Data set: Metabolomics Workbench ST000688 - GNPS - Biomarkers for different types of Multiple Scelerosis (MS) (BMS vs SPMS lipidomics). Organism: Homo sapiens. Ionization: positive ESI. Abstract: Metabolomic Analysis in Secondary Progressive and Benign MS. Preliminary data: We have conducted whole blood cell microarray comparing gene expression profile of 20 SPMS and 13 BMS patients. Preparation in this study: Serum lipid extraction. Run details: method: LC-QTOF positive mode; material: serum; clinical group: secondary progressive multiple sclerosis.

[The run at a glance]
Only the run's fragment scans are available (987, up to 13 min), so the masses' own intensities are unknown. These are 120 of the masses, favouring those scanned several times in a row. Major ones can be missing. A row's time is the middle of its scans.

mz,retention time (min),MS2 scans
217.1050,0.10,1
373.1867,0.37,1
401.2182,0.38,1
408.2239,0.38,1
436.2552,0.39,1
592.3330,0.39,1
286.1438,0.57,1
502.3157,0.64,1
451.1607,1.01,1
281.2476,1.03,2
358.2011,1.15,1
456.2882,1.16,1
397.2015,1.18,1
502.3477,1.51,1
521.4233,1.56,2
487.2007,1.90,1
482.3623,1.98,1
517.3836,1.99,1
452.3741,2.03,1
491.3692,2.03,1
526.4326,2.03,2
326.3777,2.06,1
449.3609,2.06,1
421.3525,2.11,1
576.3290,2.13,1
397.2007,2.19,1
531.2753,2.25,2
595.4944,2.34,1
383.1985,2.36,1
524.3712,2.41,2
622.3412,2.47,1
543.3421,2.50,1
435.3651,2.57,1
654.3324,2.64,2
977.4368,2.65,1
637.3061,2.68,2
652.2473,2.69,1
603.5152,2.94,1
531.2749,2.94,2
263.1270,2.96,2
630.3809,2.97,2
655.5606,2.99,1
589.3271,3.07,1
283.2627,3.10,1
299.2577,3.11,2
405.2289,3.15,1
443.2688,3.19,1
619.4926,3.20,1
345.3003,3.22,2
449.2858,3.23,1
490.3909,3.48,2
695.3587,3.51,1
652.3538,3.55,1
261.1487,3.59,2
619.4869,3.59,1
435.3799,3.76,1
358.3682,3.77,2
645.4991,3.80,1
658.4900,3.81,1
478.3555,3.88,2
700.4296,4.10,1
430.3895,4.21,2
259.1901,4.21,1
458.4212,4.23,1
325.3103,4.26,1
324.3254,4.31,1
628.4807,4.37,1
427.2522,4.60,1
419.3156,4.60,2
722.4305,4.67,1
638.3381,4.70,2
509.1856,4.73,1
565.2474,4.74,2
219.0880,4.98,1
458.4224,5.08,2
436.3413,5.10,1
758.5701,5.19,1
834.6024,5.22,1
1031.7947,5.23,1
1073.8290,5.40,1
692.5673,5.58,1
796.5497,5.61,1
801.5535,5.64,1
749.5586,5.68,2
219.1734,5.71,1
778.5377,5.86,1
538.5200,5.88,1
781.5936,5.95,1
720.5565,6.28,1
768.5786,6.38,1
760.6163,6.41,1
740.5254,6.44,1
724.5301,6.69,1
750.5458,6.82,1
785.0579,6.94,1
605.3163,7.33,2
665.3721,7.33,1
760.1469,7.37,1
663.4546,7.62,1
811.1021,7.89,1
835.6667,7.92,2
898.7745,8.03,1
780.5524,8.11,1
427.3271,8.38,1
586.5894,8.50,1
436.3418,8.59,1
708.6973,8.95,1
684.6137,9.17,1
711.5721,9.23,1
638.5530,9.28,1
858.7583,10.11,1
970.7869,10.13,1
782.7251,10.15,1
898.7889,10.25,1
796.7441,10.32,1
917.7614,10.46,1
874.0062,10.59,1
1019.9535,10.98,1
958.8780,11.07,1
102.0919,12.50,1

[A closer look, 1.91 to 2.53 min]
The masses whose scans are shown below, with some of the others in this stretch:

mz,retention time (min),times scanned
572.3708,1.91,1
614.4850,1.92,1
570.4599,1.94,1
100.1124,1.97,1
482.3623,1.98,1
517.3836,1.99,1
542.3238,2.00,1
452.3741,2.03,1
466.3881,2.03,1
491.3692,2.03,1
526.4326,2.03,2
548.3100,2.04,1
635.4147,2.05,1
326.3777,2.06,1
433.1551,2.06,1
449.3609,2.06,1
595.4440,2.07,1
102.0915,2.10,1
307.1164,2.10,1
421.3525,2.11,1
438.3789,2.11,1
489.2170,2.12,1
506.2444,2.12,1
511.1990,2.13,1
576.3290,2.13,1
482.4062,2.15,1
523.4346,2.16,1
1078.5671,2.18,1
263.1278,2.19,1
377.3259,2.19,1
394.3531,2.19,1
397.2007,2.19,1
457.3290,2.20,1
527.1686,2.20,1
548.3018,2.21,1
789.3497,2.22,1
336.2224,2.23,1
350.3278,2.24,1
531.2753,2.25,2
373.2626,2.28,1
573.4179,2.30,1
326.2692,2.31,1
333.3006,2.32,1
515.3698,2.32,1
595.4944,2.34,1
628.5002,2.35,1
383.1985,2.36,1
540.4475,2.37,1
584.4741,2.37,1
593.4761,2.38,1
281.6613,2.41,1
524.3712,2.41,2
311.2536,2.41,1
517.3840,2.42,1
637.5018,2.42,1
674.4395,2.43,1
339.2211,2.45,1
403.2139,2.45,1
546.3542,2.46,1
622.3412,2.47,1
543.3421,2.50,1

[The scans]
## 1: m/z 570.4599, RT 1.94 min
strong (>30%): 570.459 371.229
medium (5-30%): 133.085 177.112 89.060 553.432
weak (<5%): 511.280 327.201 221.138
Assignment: Likely formula C29H60O9 ([M+NH4]+, ion C29H64NO9+). Confidence 0.96. Likely class: Organooxygen compounds.
Assigned peaks: 89.060 C4H9O2+ | 133.085 C6H13O3+ | 177.112 C8H17O4+ | 221.138 C10H21O5+ | 327.201 C14H31O8+ | 371.229 C16H35O9+ | 553.432 C29H61O9+ (NH3 lost) | 570.459 C29H64NO9+ (precursor)
Chance of each structure for C29H60O9 [M+NH4]+: CCCCCCCCCCCC(C)OCCOCCOCCOCCOCCOCCOCCOCCO: 23% | CCCCCCCCCCCCCOCCOCCOCCOCCOCCOCCOCCOCCO: 6% | CCCCCCC(CCCCCC)OCCOCCOCCOCCOCCOCCOCCOCCO (in silico): 3% | something else: 68%

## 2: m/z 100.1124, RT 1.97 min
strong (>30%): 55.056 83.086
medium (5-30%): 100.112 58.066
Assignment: Ion formula C6H14N+; adduct and structure open. Some main peaks are unassigned, so the spectrum may be mixed.

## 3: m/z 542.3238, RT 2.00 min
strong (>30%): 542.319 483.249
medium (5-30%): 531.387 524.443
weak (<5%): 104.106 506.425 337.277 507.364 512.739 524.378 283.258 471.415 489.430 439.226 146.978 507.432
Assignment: Likely the lipid LPC 20:5 (C28H48NO7P, [M+H]+). Confidence 0.76.
Assigned peaks: 104.106 C5H14NO+ | 439.226 C23H36O6P+ | 483.249 C25H40O7P+ (C3H9N lost) | 542.319 C28H49NO7P+ (precursor)

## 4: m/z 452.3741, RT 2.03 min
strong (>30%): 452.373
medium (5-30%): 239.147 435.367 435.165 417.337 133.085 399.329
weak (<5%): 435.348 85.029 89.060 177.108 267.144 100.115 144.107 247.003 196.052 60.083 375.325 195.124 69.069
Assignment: Mass differences fit NH3 to 435.348, H2O + NH3 to 417.337. By mass alone: 89.060 C4H9O2+, 85.029 C4H5O2+.

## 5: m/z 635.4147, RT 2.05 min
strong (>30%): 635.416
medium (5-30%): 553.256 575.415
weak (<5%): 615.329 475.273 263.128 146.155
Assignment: Best ion formula, uncertain: C31H64KO10+. Another ion of the same compound would help confirm this.

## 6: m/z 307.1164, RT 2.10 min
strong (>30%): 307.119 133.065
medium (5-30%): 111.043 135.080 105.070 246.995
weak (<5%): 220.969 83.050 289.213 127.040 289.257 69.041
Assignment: Best ion formula, uncertain: C16H19O6+. A better scan would help confirm this. Confidence 0.82.
Assigned peaks: 83.050 C5H7O+ | 105.070 C8H9+ | 111.043 C6H7O2+ | 133.065 C9H9O+ | 135.080 C9H11O+ | 307.119 C16H19O6+ (precursor)

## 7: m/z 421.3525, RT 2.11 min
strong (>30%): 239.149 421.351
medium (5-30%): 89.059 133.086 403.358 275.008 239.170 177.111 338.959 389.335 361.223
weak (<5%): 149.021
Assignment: Likely formula C23H48O6 ([M+H]+, ion C23H49O6+). Confidence 0.92.
Assigned peaks: 239.149 C10H23O6+ | 421.351 C23H49O6+ (precursor)
Chance of each structure for C23H48O6 [M+H]+: 2-[2-[2-[2-(2-tridecoxyethoxy)ethoxy]ethoxy]ethoxy]ethanol, CCCCCCCCCCCCCOCCOCCOCCOCCOCCO: 8% | CCCCCCCCCCCC(C)OCCOCCOCCOCCOCCO (in silico): 4% | something else: 88%

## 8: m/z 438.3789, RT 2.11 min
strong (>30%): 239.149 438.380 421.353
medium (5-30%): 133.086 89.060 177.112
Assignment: Elutes with scan 7, and the two masses fit one molecule, C23H48O6, as [M+H]+ there and [M+NH4]+ here. The ion is then C23H52NO6+.
Assigned peaks: 239.149 C10H23O6+ | 421.353 C23H49O6+ (NH3 lost) | 438.380 C23H52NO6+ (precursor)
Chance of each structure for C23H48O6 [M+NH4]+: 2-[2-[2-[2-(2-tridecoxyethoxy)ethoxy]ethoxy]ethoxy]ethanol, CCCCCCCCCCCCCOCCOCCOCCOCCOCCO: 20% | CCCCCCCCCCCC(C)OCCOCCOCCOCCOCCO (in silico): 8% | CC(C)CC(C)CCCC(C)CCOCCOCCOCCOCCOCCO: 3% | something else: 69%

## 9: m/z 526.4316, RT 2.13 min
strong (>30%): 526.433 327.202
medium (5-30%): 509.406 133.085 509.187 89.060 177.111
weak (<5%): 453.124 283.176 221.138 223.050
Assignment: Likely formula C27H56O8 ([M+NH4]+, ion C27H60NO8+). Confidence 0.92.
Assigned peaks: 283.176 C12H27O7+ | 327.202 C14H31O8+ | 509.406 C27H57O8+ (NH3 lost) | 526.433 C27H60NO8+ (precursor)

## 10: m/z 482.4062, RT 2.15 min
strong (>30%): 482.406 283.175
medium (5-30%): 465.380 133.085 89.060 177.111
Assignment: Likely formula C25H52O7 ([M+NH4]+, ion C25H56NO7+). Confidence 0.94.
Assigned peaks: 283.175 C12H27O7+ | 465.380 C25H53O7+ (NH3 lost) | 482.406 C25H56NO7+ (precursor)
Chance of each structure for C25H52O7 [M+NH4]+: CCCCCCCCCCCCCOCCOCCOCCOCCOCCOCCO: 22% | CCCCCCCCCCCC(C)OCCOCCOCCOCCOCCOCCO (in silico): 10% | something else: 68%

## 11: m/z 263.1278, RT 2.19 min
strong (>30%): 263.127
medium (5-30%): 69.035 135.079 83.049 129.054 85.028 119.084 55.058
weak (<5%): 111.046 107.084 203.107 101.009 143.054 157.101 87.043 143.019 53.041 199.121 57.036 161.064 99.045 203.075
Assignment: Ion formula C15H19O4+; adduct and structure open. Confidence 0.91.
Assigned peaks: 83.049 C5H7O+ | 85.028 C4H5O2+ | 87.043 C4H7O2+ | 107.084 C8H11+ | 119.084 C9H11+ | 129.054 C6H9O3+ | 135.079 C9H11O+ | 157.101 C12H13+ | 203.107 C13H15O2+ (C2H4O2 lost) | 263.127 C15H19O4+ (precursor)

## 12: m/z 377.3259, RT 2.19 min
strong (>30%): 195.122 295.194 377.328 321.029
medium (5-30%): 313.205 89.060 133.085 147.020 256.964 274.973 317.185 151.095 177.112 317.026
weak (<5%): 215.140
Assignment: [M+H]+ of C21H44O5; a weak lead is 2-[2-[2-(2-tridecoxyethoxy)ethoxy]ethoxy]ethanol, CCCCCCCCCCCCCOCCOCCOCCOCCO or something close to it.

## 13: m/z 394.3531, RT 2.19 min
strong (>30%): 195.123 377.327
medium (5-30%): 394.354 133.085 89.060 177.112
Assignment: Elutes with scan 12, and the two masses fit one molecule, C21H44O5, as [M+H]+ there and [M+NH4]+ here. The ion is then C21H48NO5+.
Assigned peaks: 195.123 C8H19O5+ | 377.327 C21H45O5+ (NH3 lost) | 394.354 C21H48NO5+ (precursor)
Chance of each structure for C21H44O5 [M+NH4]+: 2-[2-[2-(2-tridecoxyethoxy)ethoxy]ethoxy]ethanol, CCCCCCCCCCCCCOCCOCCOCCOCCO: 26% | 2-[2-[2-[2-(11-methyldodecoxy)ethoxy]ethoxy]ethoxy]ethanol, CC(C)CCCCCCCCCCOCCOCCOCCOCCO: 3% | something else: 71%

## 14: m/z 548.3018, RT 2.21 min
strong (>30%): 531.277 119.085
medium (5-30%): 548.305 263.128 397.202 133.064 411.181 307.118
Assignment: Likely formula C33H38O6 ([M+NH4]+, ion C33H42NO6+). Confidence 0.90.
Assigned peaks: 119.085 C9H11+ | 133.064 C9H9O+ | 263.128 C15H19O4+ | 307.118 C16H19O6+ | 397.202 C24H29O5+ | 411.181 C24H27O6+ | 531.277 C33H39O6+ (NH3 lost) | 548.305 C33H42NO6+ (precursor)

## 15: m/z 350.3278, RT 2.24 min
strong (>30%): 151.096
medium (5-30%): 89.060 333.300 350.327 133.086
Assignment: [M+NH4]+ of C19H40O4; a weak lead is 2-[2-(2-tridecoxyethoxy)ethoxy]ethanol, CCCCCCCCCCCCCOCCOCCOCCO or something close to it. Confidence 0.51. Likely class: Organooxygen compounds.
Assigned peaks: 151.096 C6H15O4+ | 333.300 C19H41O4+ (NH3 lost) | 350.327 C19H44NO4+ (precursor)

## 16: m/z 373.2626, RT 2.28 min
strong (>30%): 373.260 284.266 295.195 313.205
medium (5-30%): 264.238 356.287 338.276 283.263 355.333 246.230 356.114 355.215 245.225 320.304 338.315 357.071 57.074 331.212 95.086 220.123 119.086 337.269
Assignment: By mass alone: 119.086 C9H11+, 95.086 C7H11+.

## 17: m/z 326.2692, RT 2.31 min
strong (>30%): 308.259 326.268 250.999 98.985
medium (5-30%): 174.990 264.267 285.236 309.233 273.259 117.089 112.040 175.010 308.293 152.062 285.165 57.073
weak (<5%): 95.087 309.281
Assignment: Best ion formula, uncertain: C19H36NO3+.

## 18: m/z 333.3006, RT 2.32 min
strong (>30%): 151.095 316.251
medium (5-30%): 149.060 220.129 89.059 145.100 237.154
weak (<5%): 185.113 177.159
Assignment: Appears at about the same time as scan 15, and the two masses fit one molecule, C19H40O4, as [M+NH4]+ there and [M+H]+ here. The ion is then C19H41O4+.
Assigned peaks: 151.095 C6H15O4+
Chance of each structure for C19H40O4 [M+H]+: 2-[2-(2-tridecoxyethoxy)ethoxy]ethanol, CCCCCCCCCCCCCOCCOCCOCCO: 28% | 2-[2-(2-tridecan-6-yloxyethoxy)ethoxy]ethanol, CCCCCCCC(CCCCC)OCCOCCOCCO: 3% | something else: 69%

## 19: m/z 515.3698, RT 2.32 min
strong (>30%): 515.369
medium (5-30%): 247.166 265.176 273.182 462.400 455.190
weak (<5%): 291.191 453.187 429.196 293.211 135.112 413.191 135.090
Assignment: By mass alone: 135.112 C5H15N2O2+. Ranked ion formulas (unconfirmed): C27H51N2O7+, score 0.17.

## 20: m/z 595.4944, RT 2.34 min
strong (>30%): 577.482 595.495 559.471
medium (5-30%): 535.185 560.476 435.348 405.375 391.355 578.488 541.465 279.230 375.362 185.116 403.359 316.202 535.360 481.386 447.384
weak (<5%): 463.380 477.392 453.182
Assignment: Likely formula C36H66O6 ([M+H]+, ion C36H67O6+). Confidence 0.80.
Assigned peaks: 185.116 C10H17O3+ | 279.230 C18H31O2+ | 375.362 C26H47O+ | 391.355 C26H47O2+ | 403.359 C27H47O2+ | 435.348 C27H47O4+ | 447.384 C29H51O3+ | 463.380 C29H51O4+ | 477.392 C30H53O4+ | 481.386 C29H53O5+ | 541.465 C36H61O3+ (3 H2O lost) | 559.471 C36H63O4+ (2 H2O lost) | 577.482 C36H65O5+ (H2O lost) | 595.495 C36H67O6+ (precursor)
Chance of each structure for C36H66O6 [M+H]+: CCCCCCC(O)CC=CCCCCCCC(C(=O)O)C(=CCC(O)CCCCCC)CCCCCCCC(=O)O: 7% | CCCCCCC1C=CC(CCCCCCCC(=O)O)C(C(O)C(O)CCCCCCCC(=O)O)C1CCCCCC (in silico): 7% | 13,24-dioxohexatriacontanedioic acid, O=C(O)CCCCCCCCCCCC(=O)CCCCCCCCCCC(=O)CCCCCCCCCCCC(=O)O: 5% | CCCCCCC(O)CC=CCCCCCCC(C(=O)O)C(=CCCCCCCCCO)CCCCCCCC(=O)O: 3% | something else: 78%

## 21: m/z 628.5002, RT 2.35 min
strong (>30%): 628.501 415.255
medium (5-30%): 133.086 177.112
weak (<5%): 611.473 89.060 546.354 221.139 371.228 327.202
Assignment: Likely formula C32H66O10 ([M+NH4]+, ion C32H70NO10+). Confidence 0.84.
Assigned peaks: 89.060 C4H9O2+ | 133.086 C6H13O3+ | 177.112 C8H17O4+ | 221.139 C10H21O5+ | 327.202 C14H31O8+ | 371.228 C16H35O9+ | 415.255 C18H39O10+ | 611.473 C32H67O10+ (NH3 lost) | 628.501 C32H70NO10+ (precursor)
Chance of each structure for C32H66O10 [M+NH4]+: CCCCCCCCCCCCCCOCCOCCOCCOCCOCCOCCOCCOCCOCCO: 44% | CCCCCCCCCCCCC(C)OCCOCCOCCOCCOCCOCCOCCOCCOCCO (in silico): 3% | something else: 53%

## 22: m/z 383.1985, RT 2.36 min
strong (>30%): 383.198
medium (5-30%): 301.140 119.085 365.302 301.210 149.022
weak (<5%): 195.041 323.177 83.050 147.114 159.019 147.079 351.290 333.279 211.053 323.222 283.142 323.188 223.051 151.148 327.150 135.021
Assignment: Mass differences fit C2H4O2 to 323.177. By mass alone: 151.148 C11H19+, 119.085 C9H11+.

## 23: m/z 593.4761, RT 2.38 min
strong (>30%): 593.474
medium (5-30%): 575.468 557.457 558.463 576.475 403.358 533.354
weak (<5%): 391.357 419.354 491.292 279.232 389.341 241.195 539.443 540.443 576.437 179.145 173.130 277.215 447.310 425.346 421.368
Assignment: Ion formula C36H65O6+; adduct and structure open. Confidence 0.94.
Assigned peaks: 241.195 C18H25+ | 277.215 C18H29O2+ | 279.232 C18H31O2+ | 389.341 C26H45O2+ | 391.357 C26H47O2+ | 403.358 C27H47O2+ | 419.354 C27H47O3+ | 421.368 C27H49O3+ | 539.443 C36H59O3+ (3 H2O lost) | 557.457 C36H61O4+ (2 H2O lost) | 575.468 C36H63O5+ (H2O lost) | 593.474 C36H65O6+ (precursor)

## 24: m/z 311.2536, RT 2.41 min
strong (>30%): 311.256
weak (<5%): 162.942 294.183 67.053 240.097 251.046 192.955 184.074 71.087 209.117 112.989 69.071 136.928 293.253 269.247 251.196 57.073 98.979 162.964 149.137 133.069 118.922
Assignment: By mass alone: 71.087 C5H11+, 69.071 C5H9+.

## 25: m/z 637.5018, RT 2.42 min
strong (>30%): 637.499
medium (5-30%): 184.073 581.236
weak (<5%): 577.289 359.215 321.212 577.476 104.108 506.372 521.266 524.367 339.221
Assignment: Mass differences fit C2H4O2 to 577.476. By mass alone: 104.108 C5H14NO+.

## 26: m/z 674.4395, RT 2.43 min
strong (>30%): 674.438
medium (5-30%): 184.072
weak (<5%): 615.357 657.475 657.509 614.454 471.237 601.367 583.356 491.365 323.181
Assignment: Tentatively the lipid PS O-29:3 (C35H64NO9P, [M+H]+). Confidence 0.61.
Assigned peaks: 184.072 C5H15NO4P+ | 323.181 C25H23+ | 491.365 C30H52O3P+ | 674.438 C35H65NO9P+ (precursor)

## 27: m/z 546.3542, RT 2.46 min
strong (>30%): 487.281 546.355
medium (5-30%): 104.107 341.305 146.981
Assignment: LPC 18:0, C26H54NO7P, [M+Na]+ (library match). The spectrum gives chain length, not branching or attachment site.
Assigned peaks: 104.107 C5H14NO+ | 146.981 C2H5NaO4P+ | 341.305 C21H41O3+ | 487.281 C23H45NaO7P+ (C3H9N lost) | 546.355 C26H54NNaO7P+ (precursor)

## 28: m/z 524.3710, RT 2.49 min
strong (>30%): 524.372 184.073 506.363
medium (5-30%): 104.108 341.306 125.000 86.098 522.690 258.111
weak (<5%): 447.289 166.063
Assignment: Comes out with scan 27, and together they fit one molecule, C26H54NO7P, as [M+Na]+ there and [M+H]+ here. LPC 18:0, C26H54NO7P, [M+H]+; lysophosphatidylcholine by its class-specific fragments.
Assigned peaks: 104.108 C5H14NO+ | 125.000 C2H6O4P+ | 166.063 C5H13NO3P+ | 184.073 C5H15NO4P+ | 341.306 C21H41O3+ | 447.289 C23H44O6P+ | 506.363 C26H53NO6P+ (H2O lost) | 524.372 C26H55NO7P+ (precursor)

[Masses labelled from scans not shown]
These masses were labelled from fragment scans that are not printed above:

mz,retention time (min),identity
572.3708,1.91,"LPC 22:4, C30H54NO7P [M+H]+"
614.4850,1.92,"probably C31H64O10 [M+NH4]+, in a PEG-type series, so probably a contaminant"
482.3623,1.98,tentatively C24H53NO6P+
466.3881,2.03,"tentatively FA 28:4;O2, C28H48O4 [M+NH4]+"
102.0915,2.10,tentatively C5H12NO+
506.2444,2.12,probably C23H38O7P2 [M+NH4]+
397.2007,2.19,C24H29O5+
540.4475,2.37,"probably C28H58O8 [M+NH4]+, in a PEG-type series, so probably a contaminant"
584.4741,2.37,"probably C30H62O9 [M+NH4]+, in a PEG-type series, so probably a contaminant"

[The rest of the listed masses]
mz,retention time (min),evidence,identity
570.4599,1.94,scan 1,"probably C29H60O9 [M+NH4]+, in a PEG-type series, so probably a contaminant"
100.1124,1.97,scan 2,probably C6H14N+ (the spectrum may be mixed)
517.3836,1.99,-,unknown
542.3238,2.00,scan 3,"likely LPC 20:5, C28H48NO7P [M+H]+"
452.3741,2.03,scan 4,unknown
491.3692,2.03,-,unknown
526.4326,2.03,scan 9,"probably C27H56O8 [M+NH4]+, in a PEG-type series, so probably a contaminant"
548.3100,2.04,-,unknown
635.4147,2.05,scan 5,tentatively C31H64KO10+
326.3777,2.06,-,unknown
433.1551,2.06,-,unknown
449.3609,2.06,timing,probably [M+H]+ of the molecule that gives 466.3881 (tentatively FA 28:4;O2)
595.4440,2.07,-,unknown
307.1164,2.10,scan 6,tentatively C16H19O6+
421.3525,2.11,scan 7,probably C23H48O6 [M+H]+
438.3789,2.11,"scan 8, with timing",probably [M+NH4]+ of the molecule that gives 421.3525 (C23H48O6)
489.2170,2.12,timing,probably [M+H]+ of the molecule that gives 506.2444 (C23H38O7P2)
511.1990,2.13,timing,probably [M+Na]+ of the molecule that gives 506.2444 (C23H38O7P2)
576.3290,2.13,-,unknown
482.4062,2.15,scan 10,"probably C25H52O7 [M+NH4]+, in a PEG-type series, so probably a contaminant"
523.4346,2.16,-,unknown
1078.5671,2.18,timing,probably [2M+NH4]+ of the molecule that gives 548.3018 (C33H38O6)
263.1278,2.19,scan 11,C15H19O4+
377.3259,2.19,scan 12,"tentatively 2-[2-[2-(2-tridecoxyethoxy)ethoxy]ethoxy]ethanol or an isomer, C21H44O5 [M+H]+, usually a lab contaminant"
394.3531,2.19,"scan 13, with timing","probably [M+NH4]+ of the molecule that gives 377.3259 (C21H44O5), usually a lab contaminant"
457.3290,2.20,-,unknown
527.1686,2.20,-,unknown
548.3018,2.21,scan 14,probably C33H38O6 [M+NH4]+
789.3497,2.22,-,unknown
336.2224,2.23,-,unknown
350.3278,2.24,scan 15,"tentatively 2-[2-(2-tridecoxyethoxy)ethoxy]ethanol or an isomer, C19H40O4 [M+NH4]+, usually a lab contaminant"
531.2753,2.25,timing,probably [M+H]+ of the molecule that gives 548.3018 (C33H38O6)
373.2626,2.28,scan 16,unknown
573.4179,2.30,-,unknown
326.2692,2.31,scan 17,tentatively C19H36NO3+
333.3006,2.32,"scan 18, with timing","probably [M+H]+ of the molecule that gives 350.3278 (tentatively 2-[2-(2-tridecoxyethoxy)ethoxy]ethanol or an isomer), usually a lab contaminant"
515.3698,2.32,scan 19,unknown
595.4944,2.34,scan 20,probably C36H66O6 [M+H]+
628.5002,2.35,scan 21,"probably C32H66O10 [M+NH4]+, in a PEG-type series, so probably a contaminant"
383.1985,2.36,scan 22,unknown
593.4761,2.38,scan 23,C36H65O6+
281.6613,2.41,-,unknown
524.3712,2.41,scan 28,"LPC 18:0, C26H54NO7P [M+H]+"
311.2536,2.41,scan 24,unknown
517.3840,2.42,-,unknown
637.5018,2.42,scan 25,unknown
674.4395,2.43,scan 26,"tentatively PS O-29:3, C35H64NO9P [M+H]+"
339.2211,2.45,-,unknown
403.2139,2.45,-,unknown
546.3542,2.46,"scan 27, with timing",probably [M+Na]+ of the molecule that gives 524.3712 (LPC 18:0)
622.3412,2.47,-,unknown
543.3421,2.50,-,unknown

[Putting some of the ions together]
- At 2.03 min, 2 masses probably come from one molecule, tentatively FA 28:4;O2 (C28H48O4): 466.3881 [M+NH4]+ and 449.3609 [M+H]+.
- At 2.11 min, 2 masses probably come from one molecule, C23H48O6: 421.3525 [M+H]+ and 438.3789 [M+NH4]+.
- At 2.12 min, 3 masses probably come from one molecule, C23H38O7P2: 506.2444 [M+NH4]+, 489.2170 [M+H]+ and 511.1990 [M+Na]+.
- At 2.19 min, 2 masses probably come from one molecule, tentatively 2-[2-[2-(2-tridecoxyethoxy)ethoxy]ethoxy]ethanol or an isomer (C21H44O5), usually a lab contaminant: 377.3259 [M+H]+ and 394.3531 [M+NH4]+.
- At 2.21 min, 3 masses probably come from one molecule, C33H38O6: 548.3018 [M+NH4]+, 531.2753 [M+H]+ and 1078.5671 [2M+NH4]+.
- At 2.24 min, 2 masses probably come from one molecule, tentatively 2-[2-(2-tridecoxyethoxy)ethoxy]ethanol or an isomer (C19H40O4), usually a lab contaminant: 350.3278 [M+NH4]+ and 333.3006 [M+H]+.
- At 2.41 min, 2 masses probably come from one molecule, LPC 18:0 (C26H54NO7P): 524.3712 [M+H]+ and 546.3542 [M+Na]+.